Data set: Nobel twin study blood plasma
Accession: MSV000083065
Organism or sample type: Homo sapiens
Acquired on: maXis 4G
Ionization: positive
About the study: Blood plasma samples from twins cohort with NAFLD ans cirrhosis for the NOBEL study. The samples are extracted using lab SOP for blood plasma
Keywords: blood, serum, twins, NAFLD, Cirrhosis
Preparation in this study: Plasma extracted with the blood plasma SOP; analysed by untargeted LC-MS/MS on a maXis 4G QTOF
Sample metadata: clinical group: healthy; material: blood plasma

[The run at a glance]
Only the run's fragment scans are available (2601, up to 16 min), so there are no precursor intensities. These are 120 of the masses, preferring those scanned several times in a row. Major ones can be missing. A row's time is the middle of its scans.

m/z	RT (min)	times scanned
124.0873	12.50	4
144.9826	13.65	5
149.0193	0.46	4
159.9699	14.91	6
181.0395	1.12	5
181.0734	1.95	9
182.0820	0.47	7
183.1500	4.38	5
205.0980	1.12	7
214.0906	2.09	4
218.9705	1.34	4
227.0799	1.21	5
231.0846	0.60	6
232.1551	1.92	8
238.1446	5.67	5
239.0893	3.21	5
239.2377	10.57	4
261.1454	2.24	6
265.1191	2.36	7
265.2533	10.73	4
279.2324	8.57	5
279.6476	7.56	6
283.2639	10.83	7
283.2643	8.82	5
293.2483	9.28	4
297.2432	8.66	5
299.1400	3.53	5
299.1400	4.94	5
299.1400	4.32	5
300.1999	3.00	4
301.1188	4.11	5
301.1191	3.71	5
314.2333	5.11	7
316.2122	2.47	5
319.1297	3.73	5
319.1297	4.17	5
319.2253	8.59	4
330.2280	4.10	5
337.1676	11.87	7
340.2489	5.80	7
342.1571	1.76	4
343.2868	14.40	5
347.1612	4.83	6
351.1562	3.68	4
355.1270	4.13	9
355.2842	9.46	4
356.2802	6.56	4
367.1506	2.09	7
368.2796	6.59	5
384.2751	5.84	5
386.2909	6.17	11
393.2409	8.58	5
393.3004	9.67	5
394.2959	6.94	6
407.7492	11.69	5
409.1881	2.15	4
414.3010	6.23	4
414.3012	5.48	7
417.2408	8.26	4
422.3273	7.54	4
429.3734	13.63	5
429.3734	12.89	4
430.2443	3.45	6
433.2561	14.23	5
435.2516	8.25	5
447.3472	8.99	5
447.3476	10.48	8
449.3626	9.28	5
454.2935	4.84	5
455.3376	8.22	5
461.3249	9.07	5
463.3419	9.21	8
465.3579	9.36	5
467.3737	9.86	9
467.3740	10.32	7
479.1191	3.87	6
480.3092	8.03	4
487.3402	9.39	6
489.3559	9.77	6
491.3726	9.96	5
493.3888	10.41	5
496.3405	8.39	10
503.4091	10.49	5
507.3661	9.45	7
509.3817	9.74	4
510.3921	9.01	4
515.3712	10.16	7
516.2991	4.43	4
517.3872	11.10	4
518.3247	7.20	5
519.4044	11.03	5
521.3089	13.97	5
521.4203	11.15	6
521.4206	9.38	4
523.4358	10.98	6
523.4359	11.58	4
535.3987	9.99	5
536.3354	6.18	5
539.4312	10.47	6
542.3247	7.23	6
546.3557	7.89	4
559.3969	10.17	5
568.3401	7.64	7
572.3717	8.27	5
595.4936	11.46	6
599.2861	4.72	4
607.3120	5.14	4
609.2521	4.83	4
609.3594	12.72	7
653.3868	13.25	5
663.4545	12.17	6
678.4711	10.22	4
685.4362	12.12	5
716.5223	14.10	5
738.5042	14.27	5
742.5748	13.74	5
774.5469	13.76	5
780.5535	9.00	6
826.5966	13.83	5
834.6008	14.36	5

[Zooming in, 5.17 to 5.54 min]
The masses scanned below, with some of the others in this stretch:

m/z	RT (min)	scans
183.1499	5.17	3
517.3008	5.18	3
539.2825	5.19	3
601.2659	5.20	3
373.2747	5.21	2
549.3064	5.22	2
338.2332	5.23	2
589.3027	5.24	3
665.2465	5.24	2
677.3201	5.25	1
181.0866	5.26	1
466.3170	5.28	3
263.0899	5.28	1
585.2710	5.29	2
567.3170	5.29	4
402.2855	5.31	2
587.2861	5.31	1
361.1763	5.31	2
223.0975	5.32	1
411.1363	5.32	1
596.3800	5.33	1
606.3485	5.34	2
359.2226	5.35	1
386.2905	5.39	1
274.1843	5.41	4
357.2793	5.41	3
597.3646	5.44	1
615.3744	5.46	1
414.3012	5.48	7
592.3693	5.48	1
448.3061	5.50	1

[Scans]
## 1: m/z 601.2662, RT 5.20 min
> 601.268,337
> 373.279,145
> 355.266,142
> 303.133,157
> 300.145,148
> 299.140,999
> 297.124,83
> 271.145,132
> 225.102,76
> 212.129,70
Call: Ion C33H37N4O7+, likely [M+H]+ of C33H36N4O7; structure open.
Peak formulas, by exact mass: 212.129 C11H18NO3+ | 225.102 C14H13N2O+ | 271.145 C16H19N2O2+ | 297.124 C17H17N2O3+ | 299.140 C17H19N2O3+ | 601.268 C33H37N4O7+ precursor
Chance of each structure for C33H36N4O7 [M+H]+: C=CC1=C(C)C(=Cc2[nH]c(Cc3[nH]c(C=C4NC(=O)C(C)=C4C=C)c(C)c3CCC(=O)O)c(CCC(=O)O)c2C)[NH+]([O-])C1=O, p=10% | C=CC1=C(C)C(=Cc2[nH]c(Cc3[nH]c(C=C4NC(=O)C(C)=C4C4CO4)c(C)c3CCC(=O)O)c(CCC(=O)O)c2C)NC1=O (in silico), p=5% | other, p=85%

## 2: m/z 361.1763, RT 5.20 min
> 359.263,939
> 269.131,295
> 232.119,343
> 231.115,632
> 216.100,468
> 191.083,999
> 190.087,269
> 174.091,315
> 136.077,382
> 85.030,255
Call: By mass alone: 136.077 C8H10NO+. Often a marker: 136.077 (tyrosine immonium); isomers are possible. Formula: undetermined. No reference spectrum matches.

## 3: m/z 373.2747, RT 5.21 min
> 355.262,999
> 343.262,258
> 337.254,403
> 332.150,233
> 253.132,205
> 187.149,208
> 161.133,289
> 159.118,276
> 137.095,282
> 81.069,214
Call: Ion formula C24H37O3+; adduct and structure open. Some main peaks are unassigned, so the spectrum may be mixed.

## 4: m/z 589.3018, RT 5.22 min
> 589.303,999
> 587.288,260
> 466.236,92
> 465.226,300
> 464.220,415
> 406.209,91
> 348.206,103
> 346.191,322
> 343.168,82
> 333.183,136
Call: Ion C33H41N4O6+, likely [M+H]+ of C33H40N4O6; structure open. Likely class: Tetrapyrroles and derivatives.
Peak formulas, by exact mass: 333.183 C18H25N2O4+ | 343.168 C19H23N2O4+ | 346.191 C22H24N3O+ | 348.206 C19H28N2O4+• | 406.209 C21H30N2O6+• | 464.220 C26H30N3O5+ | 465.226 C26H31N3O5+• | 466.236 C26H32N3O5+ | 589.303 C33H41N4O6+ precursor
Chance of each structure for C33H40N4O6 [M+H]+: CC=C1C(=Cc2[nH]c(C=C3N=C(CC4NC(=O)C(CC)=C4C)C(C)=C3CCC(=O)O)c(CCC(=O)O)c2C)NC(=O)C1C (in silico), p=11% | other, p=89%

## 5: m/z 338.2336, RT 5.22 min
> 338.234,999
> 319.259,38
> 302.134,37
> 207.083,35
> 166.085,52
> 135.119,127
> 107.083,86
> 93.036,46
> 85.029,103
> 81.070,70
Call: Ion C19H32NO4+, likely [M+H]+ of C19H31NO4; structure open.

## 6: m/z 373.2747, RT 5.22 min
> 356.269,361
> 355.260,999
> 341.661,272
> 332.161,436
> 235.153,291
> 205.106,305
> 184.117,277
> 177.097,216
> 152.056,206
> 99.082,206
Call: Tentative composition C24H37O3+. Some main peaks are unassigned, so the spectrum may be mixed.

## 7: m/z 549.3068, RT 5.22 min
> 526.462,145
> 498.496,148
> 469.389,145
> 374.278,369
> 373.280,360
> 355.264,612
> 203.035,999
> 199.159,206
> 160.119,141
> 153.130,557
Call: Tentative composition C30H45O9+. Some main peaks are unassigned, so the spectrum may be mixed.

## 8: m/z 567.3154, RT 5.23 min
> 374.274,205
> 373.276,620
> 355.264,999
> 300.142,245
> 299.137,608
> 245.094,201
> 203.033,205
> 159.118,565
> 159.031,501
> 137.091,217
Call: Tentative composition C30H47O10+.

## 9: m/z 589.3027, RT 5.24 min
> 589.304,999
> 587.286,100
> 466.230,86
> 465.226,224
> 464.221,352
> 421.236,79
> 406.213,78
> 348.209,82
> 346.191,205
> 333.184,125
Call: Ion C33H41N4O6+, likely [M+H]+ of C33H40N4O6; structure open.
Peak formulas, by exact mass: 346.191 C22H24N3O+ | 348.209 C22H26N3O+ | 406.213 C24H28N3O3+ | 421.236 C22H33N2O6+ | 464.221 C26H30N3O5+ | 465.226 C26H31N3O5+• | 589.304 C33H41N4O6+ precursor
Chance of each structure for C33H40N4O6 [M+H]+: CC=C1C(=CC2=NC(=Cc3[nH]c(CC4NC(=O)C(CC)=C4C)c(C)c3CCC(=O)O)C(CCC(=O)O)=C2C)NC(=O)C1C (in silico), p=13% | other, p=87%

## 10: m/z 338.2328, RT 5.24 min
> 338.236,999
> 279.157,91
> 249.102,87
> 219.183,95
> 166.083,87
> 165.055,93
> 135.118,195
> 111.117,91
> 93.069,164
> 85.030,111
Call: Tentative composition C19H32NO4+.

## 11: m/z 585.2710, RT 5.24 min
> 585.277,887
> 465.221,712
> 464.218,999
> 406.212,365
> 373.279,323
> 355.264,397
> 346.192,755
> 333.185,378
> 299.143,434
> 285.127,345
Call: Tentative composition C33H37N4O6+.
Peak formulas, by exact mass: 346.192 C22H24N3O+ | 406.212 C24H28N3O3+ | 464.218 C26H30N3O5+ | 465.221 C30H29N2O3+ | 585.277 C33H37N4O6+ precursor

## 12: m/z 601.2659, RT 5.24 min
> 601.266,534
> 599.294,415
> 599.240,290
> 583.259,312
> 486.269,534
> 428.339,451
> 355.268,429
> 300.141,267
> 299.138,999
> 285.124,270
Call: Tentative composition C33H37N4O7+.

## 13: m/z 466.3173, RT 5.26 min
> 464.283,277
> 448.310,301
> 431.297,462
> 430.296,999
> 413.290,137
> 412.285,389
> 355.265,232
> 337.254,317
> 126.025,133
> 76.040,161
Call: Tentatively glycohyocholic acid, CC(CCC(=O)NCC(=O)O)C1CCC2C3C(O)C(O)C4CC(O)CCC4(C)C3CCC12C or a related isomer (C26H43NO6, [M+H]+).
Peak formulas, by exact mass: 76.040 C2H6NO2+ | 337.254 C24H33O+ | 355.265 C24H35O2+ | 412.285 C26H38NO3+ | 430.296 C26H40NO4+ | 448.310 C26H42NO5+

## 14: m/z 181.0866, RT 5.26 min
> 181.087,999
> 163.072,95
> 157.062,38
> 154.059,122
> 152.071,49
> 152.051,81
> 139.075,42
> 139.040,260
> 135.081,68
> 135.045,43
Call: Ion C10H13O3+, likely [M+H]+ of C10H12O3; structure open.

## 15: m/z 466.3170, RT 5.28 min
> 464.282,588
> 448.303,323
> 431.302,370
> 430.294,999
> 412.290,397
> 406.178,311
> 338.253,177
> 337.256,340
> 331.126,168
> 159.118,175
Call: Ion C26H44NO6+, likely [M+H]+ of C26H43NO6; structure open.

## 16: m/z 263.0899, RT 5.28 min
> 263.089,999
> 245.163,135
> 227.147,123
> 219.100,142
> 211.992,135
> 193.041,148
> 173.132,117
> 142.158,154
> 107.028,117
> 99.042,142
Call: Tentative composition C12H16NaO5+. This scan alone may not settle the call. Some main peaks are unassigned, so the spectrum may be mixed.

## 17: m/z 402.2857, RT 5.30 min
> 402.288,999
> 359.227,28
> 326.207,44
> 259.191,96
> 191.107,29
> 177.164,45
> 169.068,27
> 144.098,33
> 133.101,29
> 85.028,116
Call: By mass alone: 133.101 C10H13+, 85.028 C4H5O2+. Candidate ion formulas, none certain: C21H40NO6+, score 0.32. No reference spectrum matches.

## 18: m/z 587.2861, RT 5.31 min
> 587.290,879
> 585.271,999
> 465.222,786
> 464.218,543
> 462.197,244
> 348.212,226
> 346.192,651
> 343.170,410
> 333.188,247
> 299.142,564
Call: Tentative composition C33H39N4O6+. Likely class: Tetrapyrroles and derivatives.
Peak formulas, by exact mass: 299.142 C17H19N2O3+ | 333.188 C23H25O2+ | 343.170 C24H23O2+ | 346.192 C22H24N3O+ | 348.212 C24H28O2+• | 462.197 C30H26N2O3+• | 464.218 C26H30N3O5+ | 465.222 C30H29N2O3+ | 587.290 C33H39N4O6+ precursor
Chance of each structure for C33H38N4O6 [M+H]+: C=CC1=C(C)C(Cc2[nH]c(C=c3[nH]c(=CC4=NC(=O)C(C)C4=CC)c(C)c3CCC(=O)O)c(CCC(=O)O)c2C)NC1=O, p=7% | CC=C1C(=Cc2[nH]c(C=c3[nH]c(=CC4=NC(=O)C(CC)=C4C)c(C)c3CCC(=O)O)c(CCC(=O)O)c2C)N=C(O)C1C, p=6% | other, p=87%

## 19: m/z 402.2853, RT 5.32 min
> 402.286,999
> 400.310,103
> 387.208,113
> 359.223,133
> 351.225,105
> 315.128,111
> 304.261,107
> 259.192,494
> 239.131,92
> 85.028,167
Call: By mass alone: 85.028 C4H5O2+. Candidate ion formulas, none certain: C21H40NO6+, score 0.13. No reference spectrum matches.

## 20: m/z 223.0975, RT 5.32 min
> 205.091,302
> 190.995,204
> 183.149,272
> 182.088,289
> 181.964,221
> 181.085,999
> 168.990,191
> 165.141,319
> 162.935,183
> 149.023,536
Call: Ion formula C12H15O4+; adduct and structure open. Some main peaks are unassigned, so the spectrum may be mixed.

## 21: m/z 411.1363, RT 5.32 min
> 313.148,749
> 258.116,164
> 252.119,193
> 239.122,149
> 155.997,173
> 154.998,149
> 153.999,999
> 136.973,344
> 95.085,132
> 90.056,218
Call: By mass alone: 90.056 C3H8NO2+. Formula: undetermined. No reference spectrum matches.

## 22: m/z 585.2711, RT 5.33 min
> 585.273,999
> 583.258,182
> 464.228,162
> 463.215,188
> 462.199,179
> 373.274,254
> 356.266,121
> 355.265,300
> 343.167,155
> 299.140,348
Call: Tentative composition C33H37N4O6+. Likely class: Tetrapyrroles and derivatives.
Peak formulas, by exact mass: 299.140 C17H19N2O3+ | 343.167 C19H23N2O4+ | 585.273 C33H37N4O6+ precursor

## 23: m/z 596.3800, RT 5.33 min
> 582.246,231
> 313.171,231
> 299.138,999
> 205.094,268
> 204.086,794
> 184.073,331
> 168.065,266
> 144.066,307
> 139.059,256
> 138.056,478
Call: By mass alone: 144.066 C6H10NO3+, 138.056 C7H8NO2+. Formula: undetermined. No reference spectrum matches.

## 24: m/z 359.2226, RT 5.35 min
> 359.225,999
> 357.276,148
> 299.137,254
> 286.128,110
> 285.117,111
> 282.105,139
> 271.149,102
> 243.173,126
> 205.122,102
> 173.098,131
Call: Tentative composition C22H31O4+.

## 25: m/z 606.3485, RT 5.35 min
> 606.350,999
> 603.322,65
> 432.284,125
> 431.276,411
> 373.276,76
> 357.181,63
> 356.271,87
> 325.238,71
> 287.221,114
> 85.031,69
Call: Formula: undetermined. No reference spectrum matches.

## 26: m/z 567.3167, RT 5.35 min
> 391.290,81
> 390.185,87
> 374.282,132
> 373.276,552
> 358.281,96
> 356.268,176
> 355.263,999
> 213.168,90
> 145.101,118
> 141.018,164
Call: Ion C30H47O10+, likely [M+H]+ of C30H46O10; structure open. Likely class: Steroids and steroid derivatives.
Peak formulas, by exact mass: 141.018 C6H5O4+ | 355.263 C24H35O2+ | 373.276 C24H37O3+

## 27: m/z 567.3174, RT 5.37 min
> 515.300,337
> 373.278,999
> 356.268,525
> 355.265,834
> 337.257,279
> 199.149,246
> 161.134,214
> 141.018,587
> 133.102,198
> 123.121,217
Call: Ion formula C30H47O10+; adduct and structure open.

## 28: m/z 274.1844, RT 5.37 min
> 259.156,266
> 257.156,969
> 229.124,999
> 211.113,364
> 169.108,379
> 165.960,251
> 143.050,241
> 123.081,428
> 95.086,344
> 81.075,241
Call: Tentative composition C14H28NO2S+. This scan alone may not settle the call.

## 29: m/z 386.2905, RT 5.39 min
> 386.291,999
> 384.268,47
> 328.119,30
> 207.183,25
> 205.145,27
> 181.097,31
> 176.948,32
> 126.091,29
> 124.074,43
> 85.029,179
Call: Level 3: CAR 14:1;O | C21H39NO5 | [M+H]+. Only the carbons, unsaturation and extra oxygens of the chain are known.
Peak formulas, by exact mass: 85.029 C4H5O2+ | 205.145 C10H21O4+ | 386.291 C21H40NO5+ precursor

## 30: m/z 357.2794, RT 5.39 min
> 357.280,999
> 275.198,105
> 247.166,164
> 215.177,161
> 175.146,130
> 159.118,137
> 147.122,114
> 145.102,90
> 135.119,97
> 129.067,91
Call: Ion formula C24H37O2+; adduct and structure open.

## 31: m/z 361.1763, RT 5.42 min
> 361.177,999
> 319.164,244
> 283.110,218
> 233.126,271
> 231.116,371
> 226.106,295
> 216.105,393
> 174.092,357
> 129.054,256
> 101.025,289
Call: Tentative composition C19H25N2O5+.

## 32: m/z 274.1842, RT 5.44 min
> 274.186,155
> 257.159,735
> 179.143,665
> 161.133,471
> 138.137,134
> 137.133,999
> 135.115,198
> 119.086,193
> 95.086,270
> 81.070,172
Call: Tentative composition C14H28NO2S+.
Peak formulas, by exact mass: 81.070 C6H9+ | 95.086 C7H11+ | 119.086 C9H11+ | 137.133 C10H17+ | 161.133 C12H17+ | 179.143 C12H19O+ | 257.159 C14H25O2S+ | 274.186 C14H28NO2S+ precursor

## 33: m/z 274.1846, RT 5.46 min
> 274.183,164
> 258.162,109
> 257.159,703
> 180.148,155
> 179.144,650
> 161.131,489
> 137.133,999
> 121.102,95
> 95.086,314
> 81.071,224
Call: Tentative composition C14H28NO2S+.
Peak formulas, by exact mass: 95.086 C7H11+ | 121.102 C9H13+ | 137.133 C10H17+ | 179.144 C12H19O+ | 257.159 C14H25O2S+ | 274.183 C14H28NO2S+ precursor

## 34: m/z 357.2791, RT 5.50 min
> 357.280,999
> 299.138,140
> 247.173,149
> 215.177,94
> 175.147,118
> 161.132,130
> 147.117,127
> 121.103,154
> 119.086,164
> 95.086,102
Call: Ion formula C24H37O2+; adduct and structure open.

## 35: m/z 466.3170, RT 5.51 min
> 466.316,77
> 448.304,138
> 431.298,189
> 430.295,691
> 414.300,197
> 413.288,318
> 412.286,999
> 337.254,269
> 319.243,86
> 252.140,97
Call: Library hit: glycocholic acid; C26H43NO6; [M+H]+; CC(CCC(=O)NCC(=O)O)C1CCC2C3C(O)CC4CC(O)CCC4(C)C3CC(O)C12C.
Peak formulas, by exact mass: 319.243 C24H31+ | 337.254 C24H33O+ | 412.286 C26H38NO3+ | 430.295 C26H40NO4+ | 466.316 C26H44NO6+ precursor

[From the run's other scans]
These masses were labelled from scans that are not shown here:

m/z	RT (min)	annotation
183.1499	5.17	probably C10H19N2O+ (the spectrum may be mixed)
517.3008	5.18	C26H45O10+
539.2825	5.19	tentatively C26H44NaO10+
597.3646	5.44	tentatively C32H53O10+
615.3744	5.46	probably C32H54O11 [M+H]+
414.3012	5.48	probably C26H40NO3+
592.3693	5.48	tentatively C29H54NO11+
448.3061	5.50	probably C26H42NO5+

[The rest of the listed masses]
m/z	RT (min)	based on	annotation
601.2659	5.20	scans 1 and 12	probably C33H36N4O7 [M+H]+
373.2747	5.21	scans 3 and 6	probably C24H37O3+ (the spectrum may be mixed)
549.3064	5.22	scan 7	tentatively C30H45O9+ (the spectrum may be mixed)
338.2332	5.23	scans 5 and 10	probably C19H31NO4 [M+H]+
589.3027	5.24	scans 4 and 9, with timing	probably C33H40N4O6 [M+H]+, though it may just be [M+Na]+ of the molecule that gives 567.3170 (C30H46O10)
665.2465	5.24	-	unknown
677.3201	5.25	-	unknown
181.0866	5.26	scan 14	probably C10H12O3 [M+H]+
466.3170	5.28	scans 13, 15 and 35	putatively glycocholic acid, C26H43NO6 [M+H]+
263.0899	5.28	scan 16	tentatively C12H16NaO5+ (the spectrum may be mixed)
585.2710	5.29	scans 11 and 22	tentatively C33H37N4O6+
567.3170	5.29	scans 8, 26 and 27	probably C30H46O10 [M+H]+
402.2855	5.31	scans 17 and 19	unknown
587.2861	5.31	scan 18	tentatively C33H39N4O6+
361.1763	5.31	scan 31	tentatively C19H25N2O5+
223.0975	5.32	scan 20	probably C12H15O4+ (the spectrum may be mixed)
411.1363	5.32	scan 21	unknown
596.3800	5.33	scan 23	unknown
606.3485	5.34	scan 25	unknown
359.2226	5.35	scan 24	tentatively C22H31O4+
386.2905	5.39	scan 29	CAR 14:1;O, C21H39NO5 [M+H]+
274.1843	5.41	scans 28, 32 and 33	tentatively C14H28NO2S+
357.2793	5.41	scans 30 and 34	probably C24H37O2+